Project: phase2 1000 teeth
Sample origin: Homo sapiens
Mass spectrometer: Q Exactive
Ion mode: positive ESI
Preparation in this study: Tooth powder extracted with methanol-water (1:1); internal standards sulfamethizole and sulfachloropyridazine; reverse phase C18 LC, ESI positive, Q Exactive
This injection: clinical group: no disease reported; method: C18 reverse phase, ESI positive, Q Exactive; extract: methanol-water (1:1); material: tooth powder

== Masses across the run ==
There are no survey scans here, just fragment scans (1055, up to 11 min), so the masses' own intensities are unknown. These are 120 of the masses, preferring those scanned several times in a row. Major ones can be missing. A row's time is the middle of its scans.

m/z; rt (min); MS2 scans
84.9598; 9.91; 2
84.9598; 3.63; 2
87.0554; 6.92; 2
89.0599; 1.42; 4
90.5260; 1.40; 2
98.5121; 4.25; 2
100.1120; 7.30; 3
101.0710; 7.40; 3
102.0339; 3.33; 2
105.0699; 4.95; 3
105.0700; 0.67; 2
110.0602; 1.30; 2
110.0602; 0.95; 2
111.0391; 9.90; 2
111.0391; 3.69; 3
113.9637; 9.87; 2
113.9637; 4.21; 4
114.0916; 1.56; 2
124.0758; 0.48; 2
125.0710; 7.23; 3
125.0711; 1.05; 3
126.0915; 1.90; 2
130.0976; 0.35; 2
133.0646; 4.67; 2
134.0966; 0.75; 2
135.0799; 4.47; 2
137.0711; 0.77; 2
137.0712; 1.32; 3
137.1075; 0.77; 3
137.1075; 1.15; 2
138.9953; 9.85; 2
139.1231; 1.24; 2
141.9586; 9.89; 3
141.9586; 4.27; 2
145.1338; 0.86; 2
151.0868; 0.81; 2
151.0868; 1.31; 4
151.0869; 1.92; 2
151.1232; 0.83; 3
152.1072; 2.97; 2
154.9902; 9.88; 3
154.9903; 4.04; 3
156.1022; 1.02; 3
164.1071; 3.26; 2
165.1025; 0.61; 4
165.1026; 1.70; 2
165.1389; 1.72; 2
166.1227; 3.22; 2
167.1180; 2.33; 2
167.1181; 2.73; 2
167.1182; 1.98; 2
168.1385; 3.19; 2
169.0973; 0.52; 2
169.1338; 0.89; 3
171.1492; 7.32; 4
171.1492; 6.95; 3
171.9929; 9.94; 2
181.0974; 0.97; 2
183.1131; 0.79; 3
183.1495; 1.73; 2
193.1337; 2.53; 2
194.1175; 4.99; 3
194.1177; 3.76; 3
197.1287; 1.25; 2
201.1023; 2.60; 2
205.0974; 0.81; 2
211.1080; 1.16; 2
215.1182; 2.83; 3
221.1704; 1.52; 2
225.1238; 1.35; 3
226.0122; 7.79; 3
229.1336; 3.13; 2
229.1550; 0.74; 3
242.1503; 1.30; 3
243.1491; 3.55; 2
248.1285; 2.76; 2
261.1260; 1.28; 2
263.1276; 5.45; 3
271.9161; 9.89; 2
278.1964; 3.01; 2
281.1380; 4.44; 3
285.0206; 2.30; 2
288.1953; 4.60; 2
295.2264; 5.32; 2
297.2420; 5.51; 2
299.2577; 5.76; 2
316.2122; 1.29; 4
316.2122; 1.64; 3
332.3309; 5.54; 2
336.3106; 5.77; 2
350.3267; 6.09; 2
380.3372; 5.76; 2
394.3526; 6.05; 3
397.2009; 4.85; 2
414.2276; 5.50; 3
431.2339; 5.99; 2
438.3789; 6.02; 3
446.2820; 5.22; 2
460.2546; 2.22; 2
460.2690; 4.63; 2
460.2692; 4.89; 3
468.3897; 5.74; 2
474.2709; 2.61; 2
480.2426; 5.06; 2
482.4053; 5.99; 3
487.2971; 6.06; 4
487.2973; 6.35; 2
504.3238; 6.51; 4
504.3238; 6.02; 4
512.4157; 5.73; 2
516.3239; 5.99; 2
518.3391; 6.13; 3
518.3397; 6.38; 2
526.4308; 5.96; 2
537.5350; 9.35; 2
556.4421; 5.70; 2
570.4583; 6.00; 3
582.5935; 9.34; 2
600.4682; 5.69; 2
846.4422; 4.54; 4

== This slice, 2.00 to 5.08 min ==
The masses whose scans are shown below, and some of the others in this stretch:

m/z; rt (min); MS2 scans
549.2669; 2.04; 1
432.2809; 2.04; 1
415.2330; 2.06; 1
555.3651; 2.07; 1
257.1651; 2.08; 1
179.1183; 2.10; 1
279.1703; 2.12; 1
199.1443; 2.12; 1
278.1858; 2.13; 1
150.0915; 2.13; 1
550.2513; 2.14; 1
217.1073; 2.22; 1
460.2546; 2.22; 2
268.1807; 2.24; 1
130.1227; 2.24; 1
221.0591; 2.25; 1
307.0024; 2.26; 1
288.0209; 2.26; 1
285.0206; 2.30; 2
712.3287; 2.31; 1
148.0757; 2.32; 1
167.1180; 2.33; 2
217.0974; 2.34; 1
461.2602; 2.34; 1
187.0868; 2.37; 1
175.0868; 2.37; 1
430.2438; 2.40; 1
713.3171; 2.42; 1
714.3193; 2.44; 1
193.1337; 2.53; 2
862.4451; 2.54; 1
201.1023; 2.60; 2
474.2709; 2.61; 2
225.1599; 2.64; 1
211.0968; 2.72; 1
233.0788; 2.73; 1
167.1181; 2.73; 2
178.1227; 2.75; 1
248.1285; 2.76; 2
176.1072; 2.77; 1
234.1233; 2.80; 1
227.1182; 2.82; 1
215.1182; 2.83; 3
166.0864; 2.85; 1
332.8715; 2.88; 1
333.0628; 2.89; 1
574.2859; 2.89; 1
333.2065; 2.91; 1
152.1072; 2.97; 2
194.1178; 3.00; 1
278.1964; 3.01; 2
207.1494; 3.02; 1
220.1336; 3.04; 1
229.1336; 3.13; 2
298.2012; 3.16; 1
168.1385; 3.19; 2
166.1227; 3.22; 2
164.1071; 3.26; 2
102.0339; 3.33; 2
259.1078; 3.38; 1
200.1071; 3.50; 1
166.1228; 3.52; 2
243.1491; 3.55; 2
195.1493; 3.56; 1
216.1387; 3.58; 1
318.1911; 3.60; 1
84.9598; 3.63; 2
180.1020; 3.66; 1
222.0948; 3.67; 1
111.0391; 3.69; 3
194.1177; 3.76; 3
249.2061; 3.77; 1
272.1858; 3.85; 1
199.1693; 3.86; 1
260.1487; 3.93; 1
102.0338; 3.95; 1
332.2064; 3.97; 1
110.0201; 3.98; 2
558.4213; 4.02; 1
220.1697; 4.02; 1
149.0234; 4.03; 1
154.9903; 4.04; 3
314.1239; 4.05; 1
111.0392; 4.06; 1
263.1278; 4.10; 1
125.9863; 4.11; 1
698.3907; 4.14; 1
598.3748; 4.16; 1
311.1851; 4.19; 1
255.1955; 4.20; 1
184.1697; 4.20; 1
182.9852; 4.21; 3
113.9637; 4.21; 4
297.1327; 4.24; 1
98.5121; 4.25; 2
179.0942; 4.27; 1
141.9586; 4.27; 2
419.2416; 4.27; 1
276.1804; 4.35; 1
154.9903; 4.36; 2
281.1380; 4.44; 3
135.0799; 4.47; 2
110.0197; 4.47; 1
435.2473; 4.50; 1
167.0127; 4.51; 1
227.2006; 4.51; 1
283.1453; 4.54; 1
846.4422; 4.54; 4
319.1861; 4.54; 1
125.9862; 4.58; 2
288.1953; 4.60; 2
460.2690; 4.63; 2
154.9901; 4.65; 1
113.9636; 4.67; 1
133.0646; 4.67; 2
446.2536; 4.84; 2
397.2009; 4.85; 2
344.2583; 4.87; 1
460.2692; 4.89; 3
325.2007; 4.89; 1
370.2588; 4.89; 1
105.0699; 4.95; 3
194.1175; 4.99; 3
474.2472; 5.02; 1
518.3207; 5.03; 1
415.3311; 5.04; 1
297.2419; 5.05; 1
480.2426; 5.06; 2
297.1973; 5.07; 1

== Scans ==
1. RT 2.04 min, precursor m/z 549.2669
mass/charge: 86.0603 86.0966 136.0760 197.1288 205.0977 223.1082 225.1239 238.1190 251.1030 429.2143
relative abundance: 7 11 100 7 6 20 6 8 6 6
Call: Likely formula C25H36N6O8 ([M+H]+, ion C25H37N6O8+). Likely class: Polypeptides.
Annotated peaks: 86.0603 C4H8NO+; 86.0966 C5H12N+; 136.0760 C8H10NO+; 197.1288 C10H17N2O2+; 205.0977 C11H13N2O2+; 223.1082 C11H15N2O3+; 225.1239 C11H17N2O3+; 238.1190 C11H16N3O3+; 429.2143 C22H29N4O5+ loss of C3H8N2O3

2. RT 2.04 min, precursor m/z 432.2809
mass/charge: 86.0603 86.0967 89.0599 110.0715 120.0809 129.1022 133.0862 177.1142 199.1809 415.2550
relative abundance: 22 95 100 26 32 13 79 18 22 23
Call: Best ion formula, uncertain: C18H42NO10+.
Annotated peaks: 89.0599 C4H9O2+; 133.0862 C6H13O3+; 177.1142 C11H15NO+•; 415.2550 C18H39O10+ loss of NH3

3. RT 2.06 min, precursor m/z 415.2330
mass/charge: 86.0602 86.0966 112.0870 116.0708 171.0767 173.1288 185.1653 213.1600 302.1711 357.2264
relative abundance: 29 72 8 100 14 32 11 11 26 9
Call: By mass alone: 173.1288 C8H17N2O2+, 171.0767 C7H11N2O3+, 116.0708 C5H10NO2+, 112.0870 C5H10N3+, 86.0966 C5H12N+, 86.0602 C4H8NO+. Often a marker: 86.0966 (leucine or isoleucine immonium); isomers are possible.

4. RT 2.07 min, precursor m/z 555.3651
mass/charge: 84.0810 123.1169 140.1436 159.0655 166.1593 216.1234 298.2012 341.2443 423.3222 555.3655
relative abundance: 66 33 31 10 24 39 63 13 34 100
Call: Best ion formula, uncertain: C29H51N2O8+.
Annotated peaks: 84.0810 C5H10N+; 123.1169 C9H15+; 140.1436 C9H18N+; 159.0655 C7H11O4+; 166.1593 C11H20N+; 216.1234 C10H18NO4+; 298.2012 C16H28NO4+; 341.2443 C18H33N2O4+; 423.3222 C24H43N2O4+ loss of C5H8O4; 555.3655 C29H51N2O8+ precursor

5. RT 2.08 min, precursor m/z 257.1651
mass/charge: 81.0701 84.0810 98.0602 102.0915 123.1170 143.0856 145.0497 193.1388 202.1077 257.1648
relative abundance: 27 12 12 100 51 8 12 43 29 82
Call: Best ion formula, uncertain: C16H21N2O+. This ion alone may not settle the call.
Annotated peaks: 81.0701 C6H9+ loss of C10H12N2O; 84.0810 C5H10N+ loss of C11H11NO; 98.0602 C5H8NO+ loss of C11H13N; 102.0915 C5H12NO+ loss of C11H9N; 123.1170 C9H15+ loss of C7H6N2O; 143.0856 C11H11+ loss of C5H10N2O; 257.1648 C16H21N2O+ precursor

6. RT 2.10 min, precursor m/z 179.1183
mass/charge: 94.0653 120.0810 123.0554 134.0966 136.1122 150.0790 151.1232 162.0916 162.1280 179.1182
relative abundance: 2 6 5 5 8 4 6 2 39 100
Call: The ion is C10H15N2O+.

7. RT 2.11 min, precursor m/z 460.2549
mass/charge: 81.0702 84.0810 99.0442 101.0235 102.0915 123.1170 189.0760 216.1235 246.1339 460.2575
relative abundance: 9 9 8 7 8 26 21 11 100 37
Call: Likely formula C22H37NO9 ([M+H]+, ion C22H38NO9+).
Annotated peaks: 81.0702 C6H9+; 84.0810 C5H10N+; 99.0442 C5H7O2+; 101.0235 C4H5O3+; 102.0915 C5H12NO+; 123.1170 C9H15+; 189.0760 C8H13O5+; 216.1235 C10H18NO4+; 246.1339 C11H20NO5+; 460.2575 C22H38NO9+ precursor
Candidates for C22H37NO9 [M+H]+, with the chance of each: COC(=O)CCC(=O)OC1CC(C)(C)N(CCOC(=O)CCC(=O)OCCO)C(C)(C)C1 (in silico) (20%); none of these (80%)

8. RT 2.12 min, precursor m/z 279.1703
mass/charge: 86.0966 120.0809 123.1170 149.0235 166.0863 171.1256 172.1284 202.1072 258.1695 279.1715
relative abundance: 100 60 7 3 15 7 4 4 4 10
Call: Tentatively H-Leu-Phe-OH, CC(C)CC(N)C(=O)NC(Cc1ccccc1)C(=O)O or a related isomer (C15H22N2O3, [M+H]+). Likely class: Carboxylic acids and derivatives.
Annotated peaks: 86.0966 C5H12N+ loss of C10H11NO3; 120.0809 C8H10N+ loss of C7H13NO3; 123.1170 C9H15+ loss of C6H8N2O3; 166.0863 C9H12NO2+ loss of C6H11NO; 279.1715 C15H23N2O3+ precursor

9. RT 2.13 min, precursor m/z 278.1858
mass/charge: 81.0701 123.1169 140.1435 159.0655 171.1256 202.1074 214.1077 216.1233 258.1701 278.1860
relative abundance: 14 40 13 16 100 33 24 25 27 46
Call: By mass alone: 140.1435 C9H18N+, 123.1169 C9H15+, 81.0701 C6H9+.

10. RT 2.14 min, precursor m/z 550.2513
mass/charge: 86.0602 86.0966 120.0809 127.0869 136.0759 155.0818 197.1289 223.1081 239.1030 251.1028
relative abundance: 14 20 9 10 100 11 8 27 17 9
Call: Best ion formula, uncertain: C25H36N5O9+.
Annotated peaks: 86.0602 C4H8NO+; 86.0966 C5H12N+; 120.0809 C8H10N+; 127.0869 C6H11N2O+; 136.0759 C8H10NO+; 155.0818 C7H11N2O2+; 197.1289 C10H17N2O2+; 223.1081 C11H15N2O3+; 239.1030 C11H15N2O4+; 251.1028 C12H15N2O4+

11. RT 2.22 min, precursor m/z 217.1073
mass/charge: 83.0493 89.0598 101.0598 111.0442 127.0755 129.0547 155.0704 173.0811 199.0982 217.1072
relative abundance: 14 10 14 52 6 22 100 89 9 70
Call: Tentatively Lactone G (AA-DEG), O=C1CCCCC(=O)OCCOCCO1 (C10H16O5, [M+H]+).
Annotated peaks: 83.0493 C5H7O+ loss of C5H10O4; 89.0598 C4H9O2+ loss of C6H8O3; 101.0598 C5H9O2+ loss of C5H8O3; 111.0442 C6H7O2+ loss of C4H10O3; 127.0755 C7H11O2+ loss of C3H6O3; 129.0547 C6H9O3+ loss of C4H8O2; 155.0704 C8H11O3+ loss of C2H6O2; 173.0811 C8H13O4+ loss of C2H4O; 217.1072 C10H17O5+ precursor
Candidates for C10H16O5 [M+H]+, with the chance of each: Lactone G (AA-DEG), O=C1CCCCC(=O)OCCOCCO1 (61%); none of these (39%)

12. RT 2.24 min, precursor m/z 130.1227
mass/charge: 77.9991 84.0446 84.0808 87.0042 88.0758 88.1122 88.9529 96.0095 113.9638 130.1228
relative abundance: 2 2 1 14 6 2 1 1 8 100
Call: Likely formula C7H15NO ([M+H]+, ion C7H16NO+).

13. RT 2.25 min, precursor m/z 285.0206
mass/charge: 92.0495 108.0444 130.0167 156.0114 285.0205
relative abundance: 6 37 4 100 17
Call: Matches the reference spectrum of Sulfachloropyridazine. Formula C10H9ClN4O2S, ion [M+H]+, structure c1cc(NS(=O)(=O)c2ccc(N)cc2)nnc1Cl. Class: Benzene and substituted derivatives.
Annotated peaks: 92.0495 C6H6N+ from *c1ccc(N)cc1; 108.0444 C6H6NO+ loss of C4H4ClN3OS; 130.0167 C4H5ClN3+ from *Nc1ccc(Cl)nn1; 156.0114 C6H6NO2S+ from *S(=O)(=O)c1ccc(N)cc1; 285.0205 C10H10ClN4O2S+ precursor

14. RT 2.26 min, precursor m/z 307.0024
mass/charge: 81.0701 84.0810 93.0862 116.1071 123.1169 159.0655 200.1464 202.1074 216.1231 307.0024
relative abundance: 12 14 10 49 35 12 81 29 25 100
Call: Elutes with scan 13, and together they fit one molecule, C10H9ClN4O2S, as [M+H]+ there and [M+Na]+ here. The ion is then C10H9ClN4NaO2S+.

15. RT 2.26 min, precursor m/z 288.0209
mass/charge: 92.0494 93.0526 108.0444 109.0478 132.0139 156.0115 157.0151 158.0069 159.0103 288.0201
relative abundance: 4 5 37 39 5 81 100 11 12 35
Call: [M+H]+ of C10H10ClN3O3S, probably Cc1onc(NS(=O)(=O)c2ccc(N)cc2)c1Cl.
Annotated peaks: 92.0494 C6H6N+ from *c1ccc(N)cc1; 108.0444 C6H6NO+ loss of C4H5ClN2O2S; 156.0115 C6H6NO2S+ from *S(=O)(=O)c1ccc(N)cc1; 159.0103 C6H7O3S+ loss of C4H4ClN3; 288.0201 C10H11ClN3O3S+ precursor
Candidates for C10H10ClN3O3S [M+H]+, with the chance of each: Cc1onc(NS(=O)(=O)c2ccc(N)cc2)c1Cl (73%); none of these (27%)

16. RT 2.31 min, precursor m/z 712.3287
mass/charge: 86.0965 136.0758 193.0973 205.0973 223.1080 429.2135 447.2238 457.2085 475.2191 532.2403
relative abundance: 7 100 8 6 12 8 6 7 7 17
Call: Likely formula C34H45N7O10 ([M+H]+, ion C34H46N7O10+).
Annotated peaks: 86.0965 C5H12N+; 136.0758 C8H10NO+; 193.0973 C10H13N2O2+; 205.0973 C11H13N2O2+; 223.1080 C11H15N2O3+; 475.2191 C23H31N4O7+; 532.2403 C25H34N5O8+ loss of C9H12N2O2
Candidates for C34H45N7O10 [M+H]+, with the chance of each: CC(C)CC(NC(=O)C1CCC(=O)N1)C(=O)NC(CO)C(=O)NC(Cc1ccc(O)cc1)C(=O)NCC(=O)NC(Cc1ccc(O)cc1)C(N)=O (in silico) (11%); CCC(C)C(NC(=O)C1CCC(=O)N1)C(=O)NC(CO)C(=O)NC(Cc1ccc(O)cc1)C(=O)NCC(=O)NC(Cc1ccc(O)cc1)C(N)=O (in silico) (3%); none of these (86%)

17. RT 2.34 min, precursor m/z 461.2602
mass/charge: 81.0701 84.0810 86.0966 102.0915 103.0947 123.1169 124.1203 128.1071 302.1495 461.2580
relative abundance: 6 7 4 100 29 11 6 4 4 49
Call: Best ion formula, uncertain: C20H37N4O8+. This spectrum alone may not be enough to confirm it.
Annotated peaks: 81.0701 C6H9+; 84.0810 C5H10N+; 86.0966 C5H12N+; 102.0915 C5H12NO+; 123.1169 C9H15+; 128.1071 C7H14NO+; 461.2580 C20H37N4O8+ precursor
Candidates for C20H36N4O8 [M+H]+, with the chance of each: CC(C)CC(NC(=O)C(NC(=O)C(CCC(=O)O)NC(=O)C(N)C(C)O)C(C)C)C(=O)O (in silico) (9%); CCC(C)C(NC(=O)C(NC(=O)C(CCC(=O)O)NC(=O)C(N)C(C)O)C(C)C)C(=O)O (in silico) (4%); none of these (87%)

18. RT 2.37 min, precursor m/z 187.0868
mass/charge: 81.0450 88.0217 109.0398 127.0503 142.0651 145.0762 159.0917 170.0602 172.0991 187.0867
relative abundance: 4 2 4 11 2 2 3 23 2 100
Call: Likely formula C11H10N2O ([M+H]+, ion C11H11N2O+).
Annotated peaks: 81.0450 C4H5N2+ loss of C7H6O; 109.0398 C5H5N2O+ loss of C6H6; 142.0651 C10H8N+ loss of CH3NO; 145.0762 C9H9N2+ loss of C2H2O; 159.0917 C10H11N2+ loss of CO; 170.0602 C11H8NO+ loss of NH3; 187.0867 C11H11N2O+ precursor

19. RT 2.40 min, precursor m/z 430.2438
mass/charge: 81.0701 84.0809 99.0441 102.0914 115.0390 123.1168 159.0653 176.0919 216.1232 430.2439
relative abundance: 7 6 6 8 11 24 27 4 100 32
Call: [M+H]+ of C21H35NO8, probably COC(=O)CCC(=O)OCCN1C(C)(C)CC(OC(=O)CCC(=O)OC)CC1(C)C. Likely class: Carboxylic acids and derivatives.
Annotated peaks: 81.0701 C6H9+; 84.0809 C5H10N+ tetrahydropyridinium (piperidine type); 99.0441 C5H7O2+; 102.0914 C5H12NO+; 115.0390 C5H7O3+ from *C(=O)CCC(=O)OC; 123.1168 C9H15+; 159.0653 C7H11O4+ from *CCOC(=O)CCC(=O)OC; 176.0919 C7H14NO4+; 216.1232 C10H18NO4+; 430.2439 C21H36NO8+ precursor
Candidates for C21H35NO8 [M+H]+, with the chance of each: COC(=O)CCC(=O)OCCN1C(C)(C)CC(OC(=O)CCC(=O)OC)CC1(C)C (78%); none of these (22%)

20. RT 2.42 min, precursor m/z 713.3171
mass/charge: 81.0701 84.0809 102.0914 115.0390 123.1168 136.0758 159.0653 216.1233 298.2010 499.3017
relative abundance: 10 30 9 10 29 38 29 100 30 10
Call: Likely formula C34H44N6O11 ([M+H]+, ion C34H45N6O11+).
Annotated peaks: 81.0701 C6H9+; 84.0809 C5H10N+; 102.0914 C5H12NO+; 115.0390 C5H7O3+; 123.1168 C9H15+; 136.0758 C8H10NO+; 159.0653 C7H11O4+; 216.1233 C10H18NO4+; 298.2010 C16H28NO4+
Candidates for C34H44N6O11 [M+H]+, with the chance of each: CC(C)CC(NC(=O)C1CCC(=O)N1)C(=O)NC(CO)C(=O)NC(Cc1ccc(O)cc1)C(=O)NCC(=O)NC(Cc1ccc(O)cc1)C(=O)O (in silico) (14%); CCC(C)C(NC(=O)C1CCC(=O)N1)C(=O)NC(CO)C(=O)NC(Cc1ccc(O)cc1)C(=O)NCC(=O)NC(Cc1ccc(O)cc1)C(=O)O (in silico) (4%); none of these (82%)

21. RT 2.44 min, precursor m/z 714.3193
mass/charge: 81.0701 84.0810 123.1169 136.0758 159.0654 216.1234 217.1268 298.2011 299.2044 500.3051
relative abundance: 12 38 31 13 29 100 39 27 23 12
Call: By mass alone: 136.0758 C8H10NO+, 123.1169 C9H15+, 84.0810 C5H10N+, 81.0701 C6H9+. Often a marker: 84.0810 (lysine or pipecolate immonium); isomers are possible.

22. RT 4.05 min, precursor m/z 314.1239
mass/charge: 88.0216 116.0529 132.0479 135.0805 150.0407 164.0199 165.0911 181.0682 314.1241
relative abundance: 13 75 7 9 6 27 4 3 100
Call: Ranked ion formulas (unconfirmed): C15H24NO2S2+, score 0.81. Top candidate: [M+H]+ of C15H23NO2S2. Under C15H24NO2S2+: peaks explained: 165.0911 C10H13O2+, 164.0199 C5H10NOS2+, 150.0407 C5H12NS2+, 135.0805 C9H11O+, 132.0479 C5H10NOS+, 116.0529 C5H10NS+, 88.0216 C3H6NS+.

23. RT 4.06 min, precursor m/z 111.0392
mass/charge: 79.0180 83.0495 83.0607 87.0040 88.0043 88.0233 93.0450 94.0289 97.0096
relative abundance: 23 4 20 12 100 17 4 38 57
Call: No confident match or formula.

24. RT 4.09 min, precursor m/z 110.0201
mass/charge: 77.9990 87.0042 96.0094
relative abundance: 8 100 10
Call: Likely inorganic or metal-containing ion.

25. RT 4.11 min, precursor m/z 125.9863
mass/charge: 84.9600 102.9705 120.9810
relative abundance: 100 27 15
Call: Probably not a sample metabolite as such: calcium adduct ion, CaC3H4NO2+.

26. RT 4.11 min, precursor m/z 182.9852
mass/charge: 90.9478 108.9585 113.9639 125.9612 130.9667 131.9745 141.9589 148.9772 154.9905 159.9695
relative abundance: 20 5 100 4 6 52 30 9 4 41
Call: Likely inorganic or metal-containing ion.

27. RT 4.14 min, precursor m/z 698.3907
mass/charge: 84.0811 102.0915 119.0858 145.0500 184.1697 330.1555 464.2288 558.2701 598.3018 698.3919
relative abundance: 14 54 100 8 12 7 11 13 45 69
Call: Ranked ion formulas (unconfirmed): C39H56NO10+, score 0.46. By mass alone: 119.0858 C9H11+, 102.0915 C5H12NO+, 84.0811 C5H10N+.

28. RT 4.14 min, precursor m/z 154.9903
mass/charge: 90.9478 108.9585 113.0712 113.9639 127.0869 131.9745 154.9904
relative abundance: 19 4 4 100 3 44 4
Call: Likely inorganic or metal-containing ion.

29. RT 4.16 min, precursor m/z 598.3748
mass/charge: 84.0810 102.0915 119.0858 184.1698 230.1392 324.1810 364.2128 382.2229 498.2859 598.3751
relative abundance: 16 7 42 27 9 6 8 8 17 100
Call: Ranked ion formulas (unconfirmed): C35H52NO7+, score 0.58. Under C35H52NO7+: fragments: 498.2859 C29H40NO6+, 382.2229 C20H32NO6+, 364.2128 C20H30NO5+, 324.1810 C17H26NO5+, 230.1392 C11H20NO4+, 184.1698 C11H22NO+, 119.0858 C9H11+.

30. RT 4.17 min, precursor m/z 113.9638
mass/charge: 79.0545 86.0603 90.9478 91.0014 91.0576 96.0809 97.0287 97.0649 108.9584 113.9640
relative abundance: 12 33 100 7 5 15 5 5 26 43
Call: Unassigned.

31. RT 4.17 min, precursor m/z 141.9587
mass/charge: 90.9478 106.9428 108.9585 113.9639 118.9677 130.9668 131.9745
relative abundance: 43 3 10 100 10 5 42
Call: Likely inorganic or metal-containing ion.

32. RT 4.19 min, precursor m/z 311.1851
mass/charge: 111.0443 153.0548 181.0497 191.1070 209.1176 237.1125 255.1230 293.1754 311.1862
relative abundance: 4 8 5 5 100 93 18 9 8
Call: Likely formula C17H26O5 ([M+H]+, ion C17H27O5+).
Annotated peaks: 153.0548 C8H9O3+ loss of C9H18O2; 181.0497 C9H9O4+ loss of C8H18O; 191.1070 C12H15O2+ loss of C5H12O3; 209.1176 C12H17O3+ loss of C5H10O2; 237.1125 C13H17O4+ loss of C4H10O; 255.1230 C13H19O5+ loss of C4H8; 293.1754 C17H25O4+ loss of H2O; 311.1862 C17H27O5+ precursor

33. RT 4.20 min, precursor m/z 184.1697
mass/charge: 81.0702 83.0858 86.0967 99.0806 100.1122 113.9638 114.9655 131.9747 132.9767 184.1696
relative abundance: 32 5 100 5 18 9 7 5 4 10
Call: Likely formula C11H21NO ([M+H]+, ion C11H22NO+).
Annotated peaks: 81.0702 C6H9+ loss of C5H13NO; 83.0858 C6H11+ loss of C5H11NO; 86.0967 C5H12N+ loss of C6H10O; 99.0806 C6H11O+ loss of C5H11N; 100.1122 C6H14N+ loss of C5H8O; 184.1696 C11H22NO+ precursor

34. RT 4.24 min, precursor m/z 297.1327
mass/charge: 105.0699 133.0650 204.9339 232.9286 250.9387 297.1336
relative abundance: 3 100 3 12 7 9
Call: Best ion formula, uncertain: C15H21O6+. This scan alone may not settle the call.
Annotated peaks: 133.0650 C9H9O+ loss of C6H12O5; 297.1336 C15H21O6+ precursor

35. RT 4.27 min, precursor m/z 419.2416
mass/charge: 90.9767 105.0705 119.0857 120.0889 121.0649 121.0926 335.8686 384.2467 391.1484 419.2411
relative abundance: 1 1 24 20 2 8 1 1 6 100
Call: Best ion formula, uncertain: C22H36NaO6+. This scan alone may not settle the call.

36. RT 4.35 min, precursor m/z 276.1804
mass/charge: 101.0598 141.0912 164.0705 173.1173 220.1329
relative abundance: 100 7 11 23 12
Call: Best ion formula, uncertain: C13H26NO5+. This scan alone may not settle the call.
Annotated peaks: 101.0598 C5H9O2+ loss of C8H17NO3; 141.0912 C8H13O2+ loss of C5H13NO3; 173.1173 C9H17O3+ loss of C4H9NO2

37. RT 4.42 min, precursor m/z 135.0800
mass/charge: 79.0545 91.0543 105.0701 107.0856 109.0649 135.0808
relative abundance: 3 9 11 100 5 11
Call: Likely formula C9H10O ([M+H]+, ion C9H11O+). Likely class: Benzene and substituted derivatives.
Annotated peaks: 91.0543 C7H7+ loss of C2H4O; 105.0701 C8H9+ loss of CH2O; 107.0856 C8H11+ loss of CO; 109.0649 C7H9O+ loss of C2H2; 135.0808 C9H11O+ precursor
Candidates for C9H10O [M+H]+, with the chance of each: 3,4-Dimethylbenzaldehyde, Cc1ccc(C=O)cc1C (15%); 2,4-Dimethylbenzaldehyde, Cc1ccc(C=O)c(C)c1 (7%); 3,5-Dimethylbenzaldehyde, Cc1cc(C)cc(C=O)c1 (4%); none of these (74%)

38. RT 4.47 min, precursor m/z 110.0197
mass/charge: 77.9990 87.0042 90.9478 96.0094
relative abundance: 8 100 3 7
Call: Likely inorganic or metal-containing ion. This scan alone may not settle the call.

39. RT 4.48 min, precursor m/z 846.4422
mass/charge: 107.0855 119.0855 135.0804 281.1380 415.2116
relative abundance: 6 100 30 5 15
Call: Tentatively Dimethyldibenzylidene sorbitol, Cc1ccc(C2OC3COC(c4ccc(C)c(C)c4)OC3C(C(O)CO)O2)cc1C or a related isomer (C24H30O6, [2M+NH4]+). This ion alone may not settle the call.
Annotated peaks: 107.0855 C8H11+; 119.0855 C9H11+; 135.0804 C9H11O+; 281.1380 C15H21O5+; 415.2116 C24H31O6+

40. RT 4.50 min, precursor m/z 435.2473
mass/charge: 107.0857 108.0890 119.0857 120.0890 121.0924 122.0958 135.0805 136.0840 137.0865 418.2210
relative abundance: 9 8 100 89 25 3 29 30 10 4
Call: Ranked ion formulas (unconfirmed): C23H35N2O6+, score 0.24. By mass alone: 135.0805 C9H11O+, 119.0857 C9H11+, 107.0857 C8H11+.

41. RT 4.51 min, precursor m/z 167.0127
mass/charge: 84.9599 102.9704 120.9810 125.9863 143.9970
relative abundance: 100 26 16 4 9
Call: Likely inorganic or metal-containing ion.

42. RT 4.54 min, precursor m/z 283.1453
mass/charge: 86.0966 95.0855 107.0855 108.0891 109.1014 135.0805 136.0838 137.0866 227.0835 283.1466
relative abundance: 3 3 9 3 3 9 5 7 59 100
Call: Losses from the precursor: C4H8 to 227.0835, C6H10O4 to 137.0866. By mass alone: 107.0855 C8H11+, 86.0966 C5H12N+.

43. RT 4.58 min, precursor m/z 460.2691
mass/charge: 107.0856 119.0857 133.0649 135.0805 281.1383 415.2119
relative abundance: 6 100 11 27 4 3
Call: Tentatively N=C(N)c1ccc(OCCCC2CCN(CCCOc3ccc(C(=N)N)cc3)CC2)cc1 (C25H35N5O2, [M+Na]+). This scan alone may not settle the call.
Annotated peaks: 107.0856 C8H11+; 119.0857 C9H11+; 133.0649 C9H9O+; 135.0805 C9H11O+; 281.1383 C14H18N4NaO+ loss of C11H17NO
Candidates for C25H35N5O2 [M+Na]+, with the chance of each: N=C(N)c1ccc(OCCCC2CCN(CCCOc3ccc(C(=N)N)cc3)CC2)cc1 (59%); none of these (41%)

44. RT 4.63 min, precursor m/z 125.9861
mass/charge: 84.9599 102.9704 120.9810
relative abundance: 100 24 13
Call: Probably not a sample metabolite as such: calcium adduct ion, CaC3H4NO2+.

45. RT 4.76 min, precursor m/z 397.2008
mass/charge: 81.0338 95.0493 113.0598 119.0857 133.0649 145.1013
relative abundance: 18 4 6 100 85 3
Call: The ion is C24H29O5+. This scan alone may not settle the call.
Annotated peaks: 81.0338 C5H5O+; 95.0493 C6H7O+; 113.0598 C6H9O2+; 119.0857 C9H11+; 133.0649 C9H9O+
Candidates for C24H30O6 [M+H-H2O]+, with the chance of each: Dimethyldibenzylidene sorbitol, Cc1ccc(C2OC3COC(c4ccc(C)c(C)c4)OC3C(C(O)CO)O2)cc1C (17%); Cc1ccc(C)c(C2OC3COC(c4cc(C)ccc4C)OC3C(C(O)CO)O2)c1 (6%); none of these (77%)

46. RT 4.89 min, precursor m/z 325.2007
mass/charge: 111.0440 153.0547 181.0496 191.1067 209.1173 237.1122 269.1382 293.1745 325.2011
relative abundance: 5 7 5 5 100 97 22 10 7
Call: Likely formula C18H28O5 ([M+H]+, ion C18H29O5+).
Annotated peaks: 111.0440 C6H7O2+; 153.0547 C8H9O3+ loss of C10H20O2; 181.0496 C9H9O4+ loss of C9H20O; 191.1067 C12H15O2+ loss of C6H14O3; 209.1173 C12H17O3+ loss of C6H12O2; 237.1122 C13H17O4+ loss of C5H12O; 269.1382 C14H21O5+ loss of C4H8; 293.1745 C17H25O4+ loss of CH4O; 325.2011 C18H29O5+ precursor

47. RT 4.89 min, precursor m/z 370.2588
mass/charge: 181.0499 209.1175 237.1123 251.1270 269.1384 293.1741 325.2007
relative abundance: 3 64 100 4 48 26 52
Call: The ion is C20H36NO5+. This scan alone may not settle the call.
Annotated peaks: 209.1175 C12H17O3+ loss of C8H19NO2; 269.1384 C14H21O5+ loss of C6H15N; 293.1741 C17H25O4+; 325.2007 C18H29O5+ loss of C2H7N
Candidates for C20H32O5 [M+NH4]+, with the chance of each: PGI2, CCCCCC(O)C=CC1C(O)CC2OC(=CCCCC(=O)O)CC21 (15%); Prostaglandin E2, CCCCCC(O)C=CC1C(O)CC(=O)C1CC=CCCCC(=O)O (10%); CC(C)(C)OC(=O)OC12CC3CC(C1)CC(C(=O)OC(C)(C)C)(C3)C2 (3%); none of these (72%)

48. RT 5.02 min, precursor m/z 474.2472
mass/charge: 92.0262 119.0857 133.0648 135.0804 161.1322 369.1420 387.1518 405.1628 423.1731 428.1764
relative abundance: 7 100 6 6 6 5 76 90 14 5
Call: By mass alone: 161.1322 C12H17+, 119.0857 C9H11+.

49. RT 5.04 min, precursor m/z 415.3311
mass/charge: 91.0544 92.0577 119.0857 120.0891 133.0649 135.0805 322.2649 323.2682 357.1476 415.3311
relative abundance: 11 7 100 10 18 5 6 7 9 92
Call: Best ion formula, uncertain: C26H43N2O2+. This ion alone may not settle the call.
Annotated peaks: 91.0544 C7H7+; 119.0857 C9H11+; 133.0649 C9H9O+; 135.0805 C9H11O+; 323.2682 C19H35N2O2+ loss of C7H8; 415.3311 C26H43N2O2+ precursor

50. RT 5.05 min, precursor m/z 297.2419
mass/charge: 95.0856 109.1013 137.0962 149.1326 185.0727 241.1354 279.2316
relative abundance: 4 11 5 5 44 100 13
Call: Likely formula C18H32O3 ([M+H]+, ion C18H33O3+). Some main peaks are unassigned, so the spectrum may be mixed.

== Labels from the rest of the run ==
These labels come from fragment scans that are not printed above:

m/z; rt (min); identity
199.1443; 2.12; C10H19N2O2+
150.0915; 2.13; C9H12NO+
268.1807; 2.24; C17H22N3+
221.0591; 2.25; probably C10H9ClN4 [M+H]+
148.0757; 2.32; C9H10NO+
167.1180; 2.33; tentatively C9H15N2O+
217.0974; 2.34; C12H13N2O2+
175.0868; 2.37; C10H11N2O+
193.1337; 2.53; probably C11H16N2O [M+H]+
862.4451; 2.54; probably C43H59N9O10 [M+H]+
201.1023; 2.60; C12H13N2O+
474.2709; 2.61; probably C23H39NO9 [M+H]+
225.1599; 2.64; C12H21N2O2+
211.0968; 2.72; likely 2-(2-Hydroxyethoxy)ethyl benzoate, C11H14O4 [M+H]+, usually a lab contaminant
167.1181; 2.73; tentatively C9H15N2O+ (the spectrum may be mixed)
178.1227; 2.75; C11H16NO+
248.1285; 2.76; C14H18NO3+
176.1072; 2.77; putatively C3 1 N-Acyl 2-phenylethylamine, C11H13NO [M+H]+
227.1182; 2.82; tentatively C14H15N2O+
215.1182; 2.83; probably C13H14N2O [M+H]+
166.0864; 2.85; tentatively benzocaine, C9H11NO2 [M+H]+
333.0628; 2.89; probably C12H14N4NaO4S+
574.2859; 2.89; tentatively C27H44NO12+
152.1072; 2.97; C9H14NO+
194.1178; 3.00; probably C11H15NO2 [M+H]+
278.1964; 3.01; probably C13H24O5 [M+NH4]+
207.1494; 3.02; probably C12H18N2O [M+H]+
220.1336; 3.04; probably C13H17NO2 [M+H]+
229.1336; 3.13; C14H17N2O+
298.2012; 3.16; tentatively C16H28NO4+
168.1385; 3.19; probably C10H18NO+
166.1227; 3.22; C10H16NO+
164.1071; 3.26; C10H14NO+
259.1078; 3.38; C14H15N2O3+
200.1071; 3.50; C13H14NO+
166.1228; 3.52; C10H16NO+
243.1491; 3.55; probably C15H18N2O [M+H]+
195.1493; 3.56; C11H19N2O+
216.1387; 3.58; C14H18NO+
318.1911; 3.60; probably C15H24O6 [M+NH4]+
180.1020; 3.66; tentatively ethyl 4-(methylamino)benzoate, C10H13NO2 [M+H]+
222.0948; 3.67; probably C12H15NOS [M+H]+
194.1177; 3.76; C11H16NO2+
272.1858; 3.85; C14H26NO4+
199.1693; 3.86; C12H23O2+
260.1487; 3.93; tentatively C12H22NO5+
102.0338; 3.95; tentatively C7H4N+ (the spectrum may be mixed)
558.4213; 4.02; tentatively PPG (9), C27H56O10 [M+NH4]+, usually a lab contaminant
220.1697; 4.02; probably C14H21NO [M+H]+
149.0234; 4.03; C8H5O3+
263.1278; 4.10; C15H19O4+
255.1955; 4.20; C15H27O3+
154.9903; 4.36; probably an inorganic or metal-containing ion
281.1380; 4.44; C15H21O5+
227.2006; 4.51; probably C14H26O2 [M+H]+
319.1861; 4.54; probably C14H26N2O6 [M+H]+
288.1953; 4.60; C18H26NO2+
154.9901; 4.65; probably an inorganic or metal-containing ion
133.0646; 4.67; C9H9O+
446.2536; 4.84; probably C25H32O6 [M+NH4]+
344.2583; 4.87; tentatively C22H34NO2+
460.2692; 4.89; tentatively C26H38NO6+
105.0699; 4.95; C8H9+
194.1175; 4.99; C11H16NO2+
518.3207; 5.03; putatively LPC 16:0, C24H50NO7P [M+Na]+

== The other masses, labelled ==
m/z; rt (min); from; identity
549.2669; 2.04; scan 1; probably C25H36N6O8 [M+H]+
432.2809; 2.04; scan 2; tentatively C18H42NO10+
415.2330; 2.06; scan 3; no label
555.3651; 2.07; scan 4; tentatively C29H51N2O8+
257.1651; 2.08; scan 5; tentatively C16H21N2O+
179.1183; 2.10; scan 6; probably C10H15N2O+
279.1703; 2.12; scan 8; tentatively H-Leu-Phe-OH or an isomer, C15H22N2O3 [M+H]+
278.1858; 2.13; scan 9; no label
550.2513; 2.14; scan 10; tentatively C25H36N5O9+
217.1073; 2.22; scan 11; tentatively Lactone G (AA-DEG), C10H16O5 [M+H]+, usually a lab contaminant
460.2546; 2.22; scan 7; probably C22H37NO9 [M+H]+
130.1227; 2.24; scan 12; probably C7H15NO [M+H]+
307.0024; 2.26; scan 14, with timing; probably [M+Na]+ of the molecule that gives 285.0206 (putatively Sulfachloropyridazine), often an added standard
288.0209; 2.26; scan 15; likely Cc1onc(NS(=O)(=O)c2ccc(N)cc2)c1Cl, C10H10ClN3O3S [M+H]+, often an added standard
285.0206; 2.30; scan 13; putatively Sulfachloropyridazine, C10H9ClN4O2S [M+H]+, often an added standard
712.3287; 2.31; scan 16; probably C34H45N7O10 [M+H]+
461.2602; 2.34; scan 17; tentatively C20H37N4O8+
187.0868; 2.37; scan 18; probably C11H10N2O [M+H]+
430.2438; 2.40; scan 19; likely COC(=O)CCC(=O)OCCN1C(C)(C)CC(OC(=O)CCC(=O)OC)CC1(C)C, C21H35NO8 [M+H]+, usually a lab contaminant
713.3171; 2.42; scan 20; probably C34H44N6O11 [M+H]+
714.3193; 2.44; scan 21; no label
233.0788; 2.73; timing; probably [M+Na]+ of the molecule that gives 211.0968 (likely 2-(2-Hydroxyethoxy)ethyl benzoate), usually a lab contaminant
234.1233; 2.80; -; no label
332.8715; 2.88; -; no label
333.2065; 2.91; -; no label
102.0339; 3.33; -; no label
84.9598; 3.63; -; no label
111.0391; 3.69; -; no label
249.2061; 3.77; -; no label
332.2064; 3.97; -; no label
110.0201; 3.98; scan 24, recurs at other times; probably an inorganic or metal-containing ion (perhaps background, or a peak's tail)
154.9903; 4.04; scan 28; probably an inorganic or metal-containing ion
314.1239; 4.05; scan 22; no label
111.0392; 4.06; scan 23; no label
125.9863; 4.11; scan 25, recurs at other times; probably a calcium adduct ion (perhaps background, or a peak's tail)
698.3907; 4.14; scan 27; no label
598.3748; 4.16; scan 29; no label
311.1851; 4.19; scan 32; probably C17H26O5 [M+H]+
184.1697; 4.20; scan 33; probably C11H21NO [M+H]+
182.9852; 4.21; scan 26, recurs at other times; probably an inorganic or metal-containing ion (perhaps background, or a peak's tail)
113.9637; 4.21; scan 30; no label
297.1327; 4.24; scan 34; tentatively C15H21O6+
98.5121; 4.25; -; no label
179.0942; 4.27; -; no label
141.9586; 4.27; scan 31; probably an inorganic or metal-containing ion
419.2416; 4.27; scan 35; tentatively C22H36NaO6+
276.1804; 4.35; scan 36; tentatively C13H26NO5+
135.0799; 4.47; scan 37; probably C9H10O [M+H]+
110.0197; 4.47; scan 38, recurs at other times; probably an inorganic or metal-containing ion (perhaps background, or a peak's tail)
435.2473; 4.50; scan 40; no label
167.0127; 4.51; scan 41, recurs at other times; probably an inorganic or metal-containing ion (perhaps background, or a peak's tail)
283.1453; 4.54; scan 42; no label
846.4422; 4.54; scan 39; tentatively Dimethyldibenzylidene sorbitol or an isomer, C24H30O6 [2M+NH4]+
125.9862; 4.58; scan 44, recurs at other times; probably a calcium adduct ion (perhaps background, or a peak's tail)
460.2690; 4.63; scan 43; tentatively N=C(N)c1ccc(OCCCC2CCN(CCCOc3ccc(C(=N)N)cc3)CC2)cc1, C25H35N5O2 [M+Na]+
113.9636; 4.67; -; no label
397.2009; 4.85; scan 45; probably C24H29O5+
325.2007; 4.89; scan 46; probably C18H28O5 [M+H]+
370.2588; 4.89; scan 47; probably C20H36NO5+
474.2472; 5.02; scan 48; no label
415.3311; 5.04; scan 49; tentatively C26H43N2O2+
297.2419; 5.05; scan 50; probably C18H32O3 [M+H]+ (the spectrum may be mixed)
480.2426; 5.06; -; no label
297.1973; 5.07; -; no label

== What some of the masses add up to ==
- At 2.30 min, 2 masses probably come from one molecule, putatively Sulfachloropyridazine (C10H9ClN4O2S), often an added standard: 285.0206 [M+H]+ and 307.0024 [M+Na]+.
- At 2.72 min, 2 masses probably come from one molecule, likely 2-(2-Hydroxyethoxy)ethyl benzoate (C11H14O4), usually a lab contaminant: 211.0968 [M+H]+ and 233.0788 [M+Na]+.